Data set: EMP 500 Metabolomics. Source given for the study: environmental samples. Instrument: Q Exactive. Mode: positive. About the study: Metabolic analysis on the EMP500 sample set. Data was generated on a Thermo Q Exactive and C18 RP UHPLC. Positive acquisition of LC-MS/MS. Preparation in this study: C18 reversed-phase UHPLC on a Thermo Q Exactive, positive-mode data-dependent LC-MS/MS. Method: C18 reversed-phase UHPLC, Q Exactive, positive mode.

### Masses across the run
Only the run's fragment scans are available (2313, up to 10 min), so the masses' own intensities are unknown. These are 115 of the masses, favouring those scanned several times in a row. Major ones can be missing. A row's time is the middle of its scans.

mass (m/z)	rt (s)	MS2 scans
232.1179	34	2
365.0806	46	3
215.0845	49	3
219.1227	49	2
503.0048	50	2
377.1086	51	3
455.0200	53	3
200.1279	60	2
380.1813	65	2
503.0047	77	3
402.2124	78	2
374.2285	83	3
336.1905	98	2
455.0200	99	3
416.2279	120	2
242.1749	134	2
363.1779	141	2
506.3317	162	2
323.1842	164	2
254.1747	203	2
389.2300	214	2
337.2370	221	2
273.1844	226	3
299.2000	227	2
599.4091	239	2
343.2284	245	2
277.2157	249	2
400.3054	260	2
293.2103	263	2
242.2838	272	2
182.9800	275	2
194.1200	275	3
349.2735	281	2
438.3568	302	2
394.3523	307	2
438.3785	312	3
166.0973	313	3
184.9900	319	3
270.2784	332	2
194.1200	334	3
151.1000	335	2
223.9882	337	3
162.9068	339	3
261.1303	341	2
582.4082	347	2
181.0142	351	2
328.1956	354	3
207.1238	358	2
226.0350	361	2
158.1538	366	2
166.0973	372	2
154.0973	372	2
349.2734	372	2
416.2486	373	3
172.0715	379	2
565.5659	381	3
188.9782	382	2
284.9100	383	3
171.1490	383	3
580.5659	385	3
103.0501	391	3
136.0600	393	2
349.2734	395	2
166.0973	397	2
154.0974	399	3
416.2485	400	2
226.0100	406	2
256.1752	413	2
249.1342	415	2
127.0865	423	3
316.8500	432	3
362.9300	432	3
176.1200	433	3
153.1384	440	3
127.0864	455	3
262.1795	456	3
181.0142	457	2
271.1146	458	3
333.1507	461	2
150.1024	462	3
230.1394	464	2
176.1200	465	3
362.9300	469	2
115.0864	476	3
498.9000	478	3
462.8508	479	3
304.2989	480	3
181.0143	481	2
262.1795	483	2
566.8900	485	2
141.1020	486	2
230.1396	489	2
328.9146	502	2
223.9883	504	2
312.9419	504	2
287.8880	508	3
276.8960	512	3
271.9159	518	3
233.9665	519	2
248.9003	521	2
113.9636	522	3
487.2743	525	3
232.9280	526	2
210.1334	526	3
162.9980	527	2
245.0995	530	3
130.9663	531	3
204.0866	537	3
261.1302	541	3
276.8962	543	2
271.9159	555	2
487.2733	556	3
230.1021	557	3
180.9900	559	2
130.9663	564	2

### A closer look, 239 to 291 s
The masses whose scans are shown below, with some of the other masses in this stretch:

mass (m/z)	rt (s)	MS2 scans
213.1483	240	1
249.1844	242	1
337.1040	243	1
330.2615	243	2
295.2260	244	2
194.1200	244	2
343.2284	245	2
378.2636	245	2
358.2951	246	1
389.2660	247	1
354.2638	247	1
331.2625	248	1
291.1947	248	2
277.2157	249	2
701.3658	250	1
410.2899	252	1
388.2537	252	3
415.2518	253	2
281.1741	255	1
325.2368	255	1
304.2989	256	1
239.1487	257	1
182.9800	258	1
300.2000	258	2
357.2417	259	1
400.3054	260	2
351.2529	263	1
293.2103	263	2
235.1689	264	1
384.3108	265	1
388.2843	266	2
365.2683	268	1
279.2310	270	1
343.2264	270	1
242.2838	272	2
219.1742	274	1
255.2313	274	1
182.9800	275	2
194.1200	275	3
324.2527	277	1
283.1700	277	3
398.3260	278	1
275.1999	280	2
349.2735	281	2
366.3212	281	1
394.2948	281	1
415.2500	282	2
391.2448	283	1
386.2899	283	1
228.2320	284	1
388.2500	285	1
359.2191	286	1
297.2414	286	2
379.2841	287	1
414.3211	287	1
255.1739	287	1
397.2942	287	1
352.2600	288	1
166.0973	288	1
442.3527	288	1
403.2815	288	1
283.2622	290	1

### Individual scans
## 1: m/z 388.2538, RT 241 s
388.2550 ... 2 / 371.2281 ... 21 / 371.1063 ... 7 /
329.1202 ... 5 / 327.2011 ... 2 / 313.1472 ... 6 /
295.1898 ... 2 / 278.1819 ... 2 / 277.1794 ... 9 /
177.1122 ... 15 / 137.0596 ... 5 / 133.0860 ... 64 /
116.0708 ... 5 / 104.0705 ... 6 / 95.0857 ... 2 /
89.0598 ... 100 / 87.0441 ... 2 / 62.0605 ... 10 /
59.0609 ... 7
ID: Precursor loses NH3 to 371.2281. Fragments: 371.2281 C16H35O9+, 133.0860 C6H13O3+, 89.0598 C4H9O2+. [M+NH4]+ of C16H34O9, probably Octaethylene glycol, OCCOCCOCCOCCOCCOCCOCCOCCO. Likely class: Organooxygen compounds.
Possible structures for C16H34O9 [M+NH4]+ (probability):
- Octaethylene glycol, OCCOCCOCCOCCOCCOCCOCCOCCO (0.87)
- not listed (0.13)

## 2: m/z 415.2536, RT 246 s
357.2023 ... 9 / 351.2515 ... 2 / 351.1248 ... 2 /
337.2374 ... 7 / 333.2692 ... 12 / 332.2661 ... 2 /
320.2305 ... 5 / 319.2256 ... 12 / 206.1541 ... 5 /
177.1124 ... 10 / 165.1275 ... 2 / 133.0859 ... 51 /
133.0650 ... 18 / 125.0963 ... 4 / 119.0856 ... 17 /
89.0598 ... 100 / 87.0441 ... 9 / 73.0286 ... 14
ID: Fragments: 177.1124 C8H17O4+, 133.0859 C6H13O3+, 133.0650 C9H9O+, 119.0856 C9H11+, 89.0598 C4H9O2+, 73.0286 C3H5O2+. [M+H]+ of C18H38O10, probably Nonaethylene glycol, OCCOCCOCCOCCOCCOCCOCCOCCOCCO.
Possible structures for C18H38O10 [M+H]+ (probability):
- Nonaethylene glycol, OCCOCCOCCOCCOCCOCCOCCOCCOCCO (0.84)
- not listed (0.16)

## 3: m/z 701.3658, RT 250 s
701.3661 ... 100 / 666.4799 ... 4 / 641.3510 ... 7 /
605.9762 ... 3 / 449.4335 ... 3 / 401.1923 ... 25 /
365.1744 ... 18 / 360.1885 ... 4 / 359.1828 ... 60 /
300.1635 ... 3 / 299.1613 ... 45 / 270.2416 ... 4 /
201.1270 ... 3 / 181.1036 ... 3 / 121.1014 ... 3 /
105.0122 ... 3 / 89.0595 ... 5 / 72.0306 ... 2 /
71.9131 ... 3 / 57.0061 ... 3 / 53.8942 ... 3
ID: Low-mass fragments fit 89.0595 C4H9O2+. Ranked ion formulas (unconfirmed): C34H57N2O11S+, score 0.11.

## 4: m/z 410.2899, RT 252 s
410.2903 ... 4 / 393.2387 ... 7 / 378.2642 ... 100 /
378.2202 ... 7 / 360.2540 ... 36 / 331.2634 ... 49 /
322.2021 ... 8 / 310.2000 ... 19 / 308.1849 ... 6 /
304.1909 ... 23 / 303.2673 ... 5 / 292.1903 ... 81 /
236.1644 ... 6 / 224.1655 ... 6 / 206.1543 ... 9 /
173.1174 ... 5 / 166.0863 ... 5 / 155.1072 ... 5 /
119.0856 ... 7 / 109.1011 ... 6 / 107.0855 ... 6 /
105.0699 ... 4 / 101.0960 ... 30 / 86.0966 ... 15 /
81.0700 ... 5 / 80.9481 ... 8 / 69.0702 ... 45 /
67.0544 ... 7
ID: Precursor loses CH4O to 378.2642. Assigned ions: 378.2642 C22H36NO4+, 331.2634 C22H35O2+, 292.1903 C17H26NO3+, 69.0702 C5H9+. Best ion formula, uncertain: C23H40NO5+.

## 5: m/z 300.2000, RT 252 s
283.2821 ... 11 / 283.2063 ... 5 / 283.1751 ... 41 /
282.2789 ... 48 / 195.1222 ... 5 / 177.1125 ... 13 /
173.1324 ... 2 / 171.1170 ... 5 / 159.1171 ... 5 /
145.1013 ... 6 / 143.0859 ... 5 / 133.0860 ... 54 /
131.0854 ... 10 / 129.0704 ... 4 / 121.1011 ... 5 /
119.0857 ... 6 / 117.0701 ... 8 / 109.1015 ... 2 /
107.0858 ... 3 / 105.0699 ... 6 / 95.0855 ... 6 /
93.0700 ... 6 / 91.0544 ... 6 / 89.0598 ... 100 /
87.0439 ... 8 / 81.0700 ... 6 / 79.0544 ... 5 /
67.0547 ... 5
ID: Precursor loses NH3 to 283.1751. Fragment formulas: 283.1751 C12H27O7+, 133.0860 C6H13O3+, 89.0598 C4H9O2+. [M+NH4]+ of C12H26O7, probably Hexaethylene glycol, OCCOCCOCCOCCOCCOCCO.
Possible structures for C12H26O7 [M+NH4]+ (probability):
- Hexaethylene glycol, OCCOCCOCCOCCOCCOCCO (0.71)
- not listed (0.29)

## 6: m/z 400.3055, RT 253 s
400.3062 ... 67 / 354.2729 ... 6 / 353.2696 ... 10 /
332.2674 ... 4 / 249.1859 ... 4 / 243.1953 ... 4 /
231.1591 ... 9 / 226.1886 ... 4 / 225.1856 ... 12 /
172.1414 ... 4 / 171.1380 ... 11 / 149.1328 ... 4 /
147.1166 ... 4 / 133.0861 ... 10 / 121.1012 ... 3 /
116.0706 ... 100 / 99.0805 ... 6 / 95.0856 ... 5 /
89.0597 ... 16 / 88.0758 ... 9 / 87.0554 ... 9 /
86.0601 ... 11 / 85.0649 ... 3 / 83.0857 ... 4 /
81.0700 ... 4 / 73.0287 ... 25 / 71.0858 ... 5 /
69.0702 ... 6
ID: Best ion formula, uncertain: C22H42NO5+. A better scan would help confirm this.

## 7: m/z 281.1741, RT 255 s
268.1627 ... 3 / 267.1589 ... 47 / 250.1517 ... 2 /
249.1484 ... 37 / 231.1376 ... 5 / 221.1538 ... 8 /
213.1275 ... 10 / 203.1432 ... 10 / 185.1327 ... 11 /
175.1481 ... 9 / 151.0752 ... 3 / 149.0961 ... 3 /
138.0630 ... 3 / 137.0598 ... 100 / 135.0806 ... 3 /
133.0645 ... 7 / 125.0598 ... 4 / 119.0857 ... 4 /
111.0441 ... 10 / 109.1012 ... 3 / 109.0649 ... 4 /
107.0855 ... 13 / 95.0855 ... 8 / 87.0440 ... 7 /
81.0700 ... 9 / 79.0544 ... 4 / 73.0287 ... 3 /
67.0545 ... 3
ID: Precursor loses CH4O to 249.1484. Likely formula C16H24O4 ([M+H]+, ion C16H25O4+).

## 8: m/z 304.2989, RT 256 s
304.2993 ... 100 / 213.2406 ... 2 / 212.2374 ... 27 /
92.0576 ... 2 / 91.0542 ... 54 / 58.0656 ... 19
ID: Assigned ions: 212.2374 C14H30N+, 91.0542 C7H7+, 58.0656 C3H8N+. [M]+ of C21H38N; probably Benzododecinium, CCCCCCCCCCCC[N+](C)(C)Cc1ccccc1 or a near isomer. Likely class: Benzene and substituted derivatives.

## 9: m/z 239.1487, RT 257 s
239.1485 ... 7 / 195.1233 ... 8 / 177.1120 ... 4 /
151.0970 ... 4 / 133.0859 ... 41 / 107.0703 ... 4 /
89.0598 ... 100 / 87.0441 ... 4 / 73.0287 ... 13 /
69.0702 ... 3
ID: Fragments: 133.0859 C6H13O3+, 89.0598 C4H9O2+. [M+H]+ of C10H22O6, probably pentaethylene glycol, OCCOCCOCCOCCOCCO. Likely class: Organooxygen compounds.
Possible structures for C10H22O6 [M+H]+ (probability):
- pentaethylene glycol, OCCOCCOCCOCCOCCO (0.88)
- not listed (0.12)

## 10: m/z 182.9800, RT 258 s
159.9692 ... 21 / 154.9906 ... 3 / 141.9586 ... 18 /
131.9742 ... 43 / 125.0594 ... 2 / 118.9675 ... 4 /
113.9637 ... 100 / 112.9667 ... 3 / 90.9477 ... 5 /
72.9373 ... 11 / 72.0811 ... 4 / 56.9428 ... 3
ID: Reads as inorganic or metal-containing ion.

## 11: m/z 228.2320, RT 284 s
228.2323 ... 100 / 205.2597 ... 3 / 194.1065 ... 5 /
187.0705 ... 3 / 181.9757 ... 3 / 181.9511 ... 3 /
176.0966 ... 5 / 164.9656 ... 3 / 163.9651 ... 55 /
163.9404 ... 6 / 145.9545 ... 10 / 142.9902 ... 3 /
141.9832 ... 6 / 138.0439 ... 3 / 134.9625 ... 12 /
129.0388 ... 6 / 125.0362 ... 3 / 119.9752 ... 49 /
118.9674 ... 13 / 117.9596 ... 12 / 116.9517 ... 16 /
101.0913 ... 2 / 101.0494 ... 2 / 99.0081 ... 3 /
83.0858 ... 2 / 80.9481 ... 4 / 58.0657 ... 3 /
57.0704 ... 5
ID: Reads as inorganic or metal-containing ion.

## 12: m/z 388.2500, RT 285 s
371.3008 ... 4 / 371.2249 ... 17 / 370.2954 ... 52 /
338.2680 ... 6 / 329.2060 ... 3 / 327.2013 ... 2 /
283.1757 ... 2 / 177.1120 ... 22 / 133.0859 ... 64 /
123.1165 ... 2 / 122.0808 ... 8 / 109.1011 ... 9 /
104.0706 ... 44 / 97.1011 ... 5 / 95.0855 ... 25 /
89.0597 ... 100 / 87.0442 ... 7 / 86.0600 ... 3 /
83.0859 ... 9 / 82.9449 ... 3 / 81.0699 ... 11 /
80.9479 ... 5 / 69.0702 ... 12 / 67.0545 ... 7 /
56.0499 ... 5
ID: Precursor loses NH3 to 371.2249. Low-mass fragments fit 133.0859 C6H13O3+, 104.0706 C4H10NO2+, 95.0855 C7H11+, 89.0597 C4H9O2+, 69.0702 C5H9+. Possible markers: 133.0859 (polyethylene glycol unit), 89.0597 (polyethylene glycol unit).

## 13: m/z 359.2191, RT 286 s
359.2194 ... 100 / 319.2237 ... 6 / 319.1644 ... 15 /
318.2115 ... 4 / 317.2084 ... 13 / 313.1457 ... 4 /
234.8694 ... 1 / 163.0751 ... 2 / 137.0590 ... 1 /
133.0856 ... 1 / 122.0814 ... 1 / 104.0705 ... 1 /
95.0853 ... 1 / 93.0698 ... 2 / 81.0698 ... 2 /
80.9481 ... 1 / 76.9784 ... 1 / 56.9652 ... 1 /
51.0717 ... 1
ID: Precursor loses C2H2O to 317.2084. Peaks explained: 317.2084 C18H30NaO3+, 163.0751 C10H11O2+, 137.0590 C8H9O2+, 95.0853 C7H11+, 93.0698 C7H9+, 81.0698 C6H9+. Best ion formula, uncertain: C20H32NaO4+.
Possible structures for C20H32O4 [M+Na]+ (probability):
- Prostaglandin A1, CCCCCC(O)C=CC1C=CC(=O)C1CCCCCCC(=O)O (0.39)
- not listed (0.61)

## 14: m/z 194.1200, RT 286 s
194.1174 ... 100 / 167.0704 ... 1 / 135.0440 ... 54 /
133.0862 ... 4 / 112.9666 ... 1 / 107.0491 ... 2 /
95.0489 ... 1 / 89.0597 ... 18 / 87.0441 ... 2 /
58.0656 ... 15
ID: Likely formula C11H15NO2 ([M+H]+, ion C11H16NO2+).
Possible structures for C11H15NO2 [M+H]+ (probability):
- Butyl 4-aminobenzoate, CCCCOC(=O)c1ccc(N)cc1 (0.20)
- pentyl pyridine-4-carboxylate, CCCCCOC(=O)c1ccncc1 (0.04)
- not listed (0.76)

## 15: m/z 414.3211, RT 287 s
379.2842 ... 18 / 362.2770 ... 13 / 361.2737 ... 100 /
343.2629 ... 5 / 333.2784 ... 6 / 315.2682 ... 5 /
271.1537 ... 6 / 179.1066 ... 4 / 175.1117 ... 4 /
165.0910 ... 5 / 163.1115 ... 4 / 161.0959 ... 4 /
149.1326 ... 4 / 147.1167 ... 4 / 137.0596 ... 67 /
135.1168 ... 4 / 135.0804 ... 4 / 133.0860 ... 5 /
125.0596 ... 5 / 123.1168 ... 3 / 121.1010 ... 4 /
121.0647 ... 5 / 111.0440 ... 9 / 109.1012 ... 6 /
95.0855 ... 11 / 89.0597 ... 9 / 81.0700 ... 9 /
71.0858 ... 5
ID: Precursor loses H2O + NH3 to 379.2842. Assigned ions: 379.2842 C23H39O4+, 361.2737 C23H37O3+, 137.0596 C8H9O2+, 95.0855 C7H11+. Tentatively Radiclonic acid, CCC(C)CC(C)CC(CO)CC(C)C=C(C)C=C(CC(C)C(=O)O)C(=O)O or a related isomer (C23H40O5, [M+NH4]+).
Possible structures for C23H40O5 [M+NH4]+ (probability):
- Radiclonic acid, CCC(C)CC(C)CC(CO)CC(C)C=C(C)C=C(CC(C)C(=O)O)C(=O)O (0.15)
- CC1=C(C)C(O)(CCCCCCCCCCCCCCCCC(=O)O)OC1=O (in silico) (0.03)
- not listed (0.82)

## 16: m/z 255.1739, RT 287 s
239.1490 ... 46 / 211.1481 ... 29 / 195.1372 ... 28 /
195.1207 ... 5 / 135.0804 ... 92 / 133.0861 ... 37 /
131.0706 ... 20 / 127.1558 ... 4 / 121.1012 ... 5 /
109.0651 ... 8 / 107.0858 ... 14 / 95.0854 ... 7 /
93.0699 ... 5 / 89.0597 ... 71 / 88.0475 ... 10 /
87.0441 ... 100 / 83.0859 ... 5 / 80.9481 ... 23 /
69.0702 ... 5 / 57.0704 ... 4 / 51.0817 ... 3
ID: Assigned ions: 211.1481 C16H19+, 135.0804 C9H11O+. Best ion formula, uncertain: C18H23O+. Some main peaks are unassigned, so the spectrum may be mixed.

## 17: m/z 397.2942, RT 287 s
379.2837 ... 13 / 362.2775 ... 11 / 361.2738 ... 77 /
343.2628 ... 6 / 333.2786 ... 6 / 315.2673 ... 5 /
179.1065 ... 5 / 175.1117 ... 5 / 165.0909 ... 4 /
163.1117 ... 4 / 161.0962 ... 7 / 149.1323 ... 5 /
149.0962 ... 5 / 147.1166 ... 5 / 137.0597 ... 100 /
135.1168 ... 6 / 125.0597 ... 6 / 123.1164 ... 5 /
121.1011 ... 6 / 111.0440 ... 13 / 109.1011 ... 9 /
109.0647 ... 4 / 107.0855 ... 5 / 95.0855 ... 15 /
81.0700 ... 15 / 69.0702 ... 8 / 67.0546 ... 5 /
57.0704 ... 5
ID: Elutes with scan 15, and the two masses fit one molecule, C23H40O5, as [M+NH4]+ there and [M+H]+ here. That would make the ion C23H41O5+.
Possible structures for C23H40O5 [M+H]+ (probability):
- Radiclonic acid, CCC(C)CC(C)CC(CO)CC(C)C=C(C)C=C(CC(C)C(=O)O)C(=O)O (0.19)
- CC1=C(C)C(O)(CCCCCCCCCCCCCCCCC(=O)O)OC1=O (in silico) (0.03)
- not listed (0.78)

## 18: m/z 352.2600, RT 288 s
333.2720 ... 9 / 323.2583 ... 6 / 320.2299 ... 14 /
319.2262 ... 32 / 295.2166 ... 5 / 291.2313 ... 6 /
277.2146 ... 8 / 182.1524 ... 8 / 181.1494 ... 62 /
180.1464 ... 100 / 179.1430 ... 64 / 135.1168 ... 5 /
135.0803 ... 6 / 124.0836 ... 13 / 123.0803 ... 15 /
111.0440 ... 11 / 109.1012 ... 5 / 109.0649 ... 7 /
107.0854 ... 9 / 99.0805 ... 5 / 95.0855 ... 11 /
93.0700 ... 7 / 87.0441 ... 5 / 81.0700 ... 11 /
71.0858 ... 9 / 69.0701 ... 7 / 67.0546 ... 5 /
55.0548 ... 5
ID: Low-mass fragments fit 123.0803 C8H11O+, 111.0440 C6H7O2+, 107.0854 C8H11+, 95.0855 C7H11+, 81.0700 C6H9+.

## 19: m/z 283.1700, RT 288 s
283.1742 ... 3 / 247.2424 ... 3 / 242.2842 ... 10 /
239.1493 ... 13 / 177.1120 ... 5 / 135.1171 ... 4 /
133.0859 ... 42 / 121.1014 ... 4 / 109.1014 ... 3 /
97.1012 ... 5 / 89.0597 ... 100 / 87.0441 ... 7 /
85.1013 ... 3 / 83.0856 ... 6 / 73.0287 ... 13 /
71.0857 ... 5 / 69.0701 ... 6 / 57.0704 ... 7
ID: Best ion formula, uncertain: C19H23O2+. May be an in-source fragment.

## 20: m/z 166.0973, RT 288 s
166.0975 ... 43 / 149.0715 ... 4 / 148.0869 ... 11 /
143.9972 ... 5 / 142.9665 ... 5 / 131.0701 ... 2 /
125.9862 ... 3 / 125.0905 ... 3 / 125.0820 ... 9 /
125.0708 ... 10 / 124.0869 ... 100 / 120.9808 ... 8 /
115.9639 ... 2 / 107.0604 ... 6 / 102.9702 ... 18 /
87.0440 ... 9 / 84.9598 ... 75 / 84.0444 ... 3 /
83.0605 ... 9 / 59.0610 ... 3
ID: Precursor loses H2O to 148.0869, C2H2O to 124.0869. Peaks explained: 149.0715 C8H9N2O+, 148.0869 C8H10N3+, 125.0708 C6H9N2O+, 124.0869 C6H10N3+, 107.0604 C6H7N2+, 83.0605 C4H7N2+. Best ion formula, uncertain: C8H12N3O+.
Possible structures for C8H11N3O [M+H]+ (probability):
- N-(4,6-dimethylpyrimidin-2-yl)acetamide, CC(=O)Nc1nc(C)cc(C)n1 (0.04)
- 1-(4,6-dimethyl-1,3,5-triazin-2-yl)propan-2-one, CC(=O)Cc1nc(C)nc(C)n1 (0.03)
- N-(2,6-dimethylpyrimidin-4-yl)acetamide, CC(=O)Nc1cc(C)nc(C)n1 (in silico) (0.03)
- not listed (0.90)

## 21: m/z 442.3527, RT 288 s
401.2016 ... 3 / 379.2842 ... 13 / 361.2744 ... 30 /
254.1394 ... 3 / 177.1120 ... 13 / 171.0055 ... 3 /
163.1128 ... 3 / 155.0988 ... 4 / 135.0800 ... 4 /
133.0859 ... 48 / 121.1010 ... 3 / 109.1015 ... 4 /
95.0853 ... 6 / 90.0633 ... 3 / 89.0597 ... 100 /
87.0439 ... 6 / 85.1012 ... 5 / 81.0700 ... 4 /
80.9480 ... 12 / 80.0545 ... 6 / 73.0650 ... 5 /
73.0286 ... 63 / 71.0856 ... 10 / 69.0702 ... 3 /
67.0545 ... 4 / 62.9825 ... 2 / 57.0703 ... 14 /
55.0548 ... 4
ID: Fragment formulas: 379.2842 C23H39O4+, 361.2744 C23H37O3+, 73.0286 C3H5O2+, 57.0703 C4H9+. Likely formula C25H44O5 ([M+NH4]+, ion C25H48NO5+).

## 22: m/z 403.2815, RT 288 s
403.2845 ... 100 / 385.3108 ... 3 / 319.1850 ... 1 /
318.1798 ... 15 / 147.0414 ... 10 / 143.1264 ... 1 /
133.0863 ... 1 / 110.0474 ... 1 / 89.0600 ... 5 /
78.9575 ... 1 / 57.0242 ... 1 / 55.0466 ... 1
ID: Best ion formula, uncertain: C25H39O4+. A better scan would help confirm this.

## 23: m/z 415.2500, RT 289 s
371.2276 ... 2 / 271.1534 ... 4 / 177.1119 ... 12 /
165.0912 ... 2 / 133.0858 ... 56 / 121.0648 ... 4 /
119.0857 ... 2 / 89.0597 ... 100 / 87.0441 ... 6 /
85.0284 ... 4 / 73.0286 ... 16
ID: Low-mass fragments fit 133.0858 C6H13O3+, 89.0597 C4H9O2+, 87.0441 C4H7O2+, 73.0286 C3H5O2+. Possible markers: 133.0858 (polyethylene glycol unit), 89.0597 (polyethylene glycol unit). Ranked ion formulas (unconfirmed): C22H39O5S+, score 0.39.

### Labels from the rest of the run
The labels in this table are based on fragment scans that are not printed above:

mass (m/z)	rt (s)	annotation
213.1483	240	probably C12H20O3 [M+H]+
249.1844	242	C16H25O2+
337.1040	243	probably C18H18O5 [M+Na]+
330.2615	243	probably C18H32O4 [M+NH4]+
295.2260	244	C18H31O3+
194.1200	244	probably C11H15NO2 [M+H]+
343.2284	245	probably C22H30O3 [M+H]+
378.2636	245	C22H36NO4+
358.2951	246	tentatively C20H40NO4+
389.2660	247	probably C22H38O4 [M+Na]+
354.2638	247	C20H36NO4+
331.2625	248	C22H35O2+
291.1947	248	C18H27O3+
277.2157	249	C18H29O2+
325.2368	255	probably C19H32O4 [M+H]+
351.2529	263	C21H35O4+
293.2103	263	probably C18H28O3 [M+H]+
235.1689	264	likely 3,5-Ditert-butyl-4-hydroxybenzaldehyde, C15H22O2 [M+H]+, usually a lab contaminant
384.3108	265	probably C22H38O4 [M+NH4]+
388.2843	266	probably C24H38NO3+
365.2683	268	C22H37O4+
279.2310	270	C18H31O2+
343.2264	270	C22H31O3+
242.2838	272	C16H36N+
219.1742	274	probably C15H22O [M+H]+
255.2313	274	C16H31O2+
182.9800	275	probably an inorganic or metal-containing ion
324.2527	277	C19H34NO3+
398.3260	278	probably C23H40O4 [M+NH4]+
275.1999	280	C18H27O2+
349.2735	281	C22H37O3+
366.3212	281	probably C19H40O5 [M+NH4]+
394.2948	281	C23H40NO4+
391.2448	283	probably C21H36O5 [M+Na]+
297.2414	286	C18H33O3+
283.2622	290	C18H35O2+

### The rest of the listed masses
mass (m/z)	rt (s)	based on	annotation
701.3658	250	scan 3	unknown
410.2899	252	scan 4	tentatively C23H40NO5+
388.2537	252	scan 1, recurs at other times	likely Octaethylene glycol, C16H34O9 [M+NH4]+, usually a lab contaminant (perhaps background, or a peak's tail)
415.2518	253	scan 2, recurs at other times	likely Nonaethylene glycol, C18H38O10 [M+H]+, usually a lab contaminant (perhaps background, or a peak's tail)
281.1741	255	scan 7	probably C16H24O4 [M+H]+
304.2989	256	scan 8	likely Benzododecinium or an isomer, C21H38N [M]+, usually a lab contaminant
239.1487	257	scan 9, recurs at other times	likely pentaethylene glycol, C10H22O6 [M+H]+, usually a lab contaminant (perhaps background, or a peak's tail)
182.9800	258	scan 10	probably an inorganic or metal-containing ion
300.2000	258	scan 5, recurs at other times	likely Hexaethylene glycol, C12H26O7 [M+NH4]+, usually a lab contaminant (perhaps background, or a peak's tail)
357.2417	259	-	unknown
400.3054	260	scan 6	tentatively C22H42NO5+
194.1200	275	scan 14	probably C11H15NO2 [M+H]+
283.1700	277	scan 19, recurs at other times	tentatively C19H23O2+ (perhaps background, or a peak's tail)
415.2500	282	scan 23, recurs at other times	unknown (perhaps background, or a peak's tail)
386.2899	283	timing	probably [M+NH4]+ of the molecule that gives 391.2448 (C21H36O5)
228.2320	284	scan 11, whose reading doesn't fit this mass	unknown
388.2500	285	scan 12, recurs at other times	unknown (perhaps background, or a peak's tail)
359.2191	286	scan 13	tentatively C20H32NaO4+
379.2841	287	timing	probably [M+H-H2O]+ of the molecule that gives 414.3211 (tentatively Radiclonic acid or an isomer)
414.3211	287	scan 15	tentatively Radiclonic acid or an isomer, C23H40O5 [M+NH4]+
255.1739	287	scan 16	tentatively C18H23O+ (the spectrum may be mixed)
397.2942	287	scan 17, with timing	probably [M+H]+ of the molecule that gives 414.3211 (tentatively Radiclonic acid or an isomer)
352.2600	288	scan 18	unknown
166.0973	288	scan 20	tentatively C8H12N3O+
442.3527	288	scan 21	probably C25H44O5 [M+NH4]+
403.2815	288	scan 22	tentatively C25H39O4+

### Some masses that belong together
- At 283 s, 2 masses probably come from one molecule, C21H36O5: 391.2448 [M+Na]+ and 386.2899 [M+NH4]+.
- At 287 s, 3 masses probably come from one molecule, tentatively Radiclonic acid or an isomer (C23H40O5): 414.3211 [M+NH4]+, 397.2942 [M+H]+ and 379.2841 [M+H-H2O]+.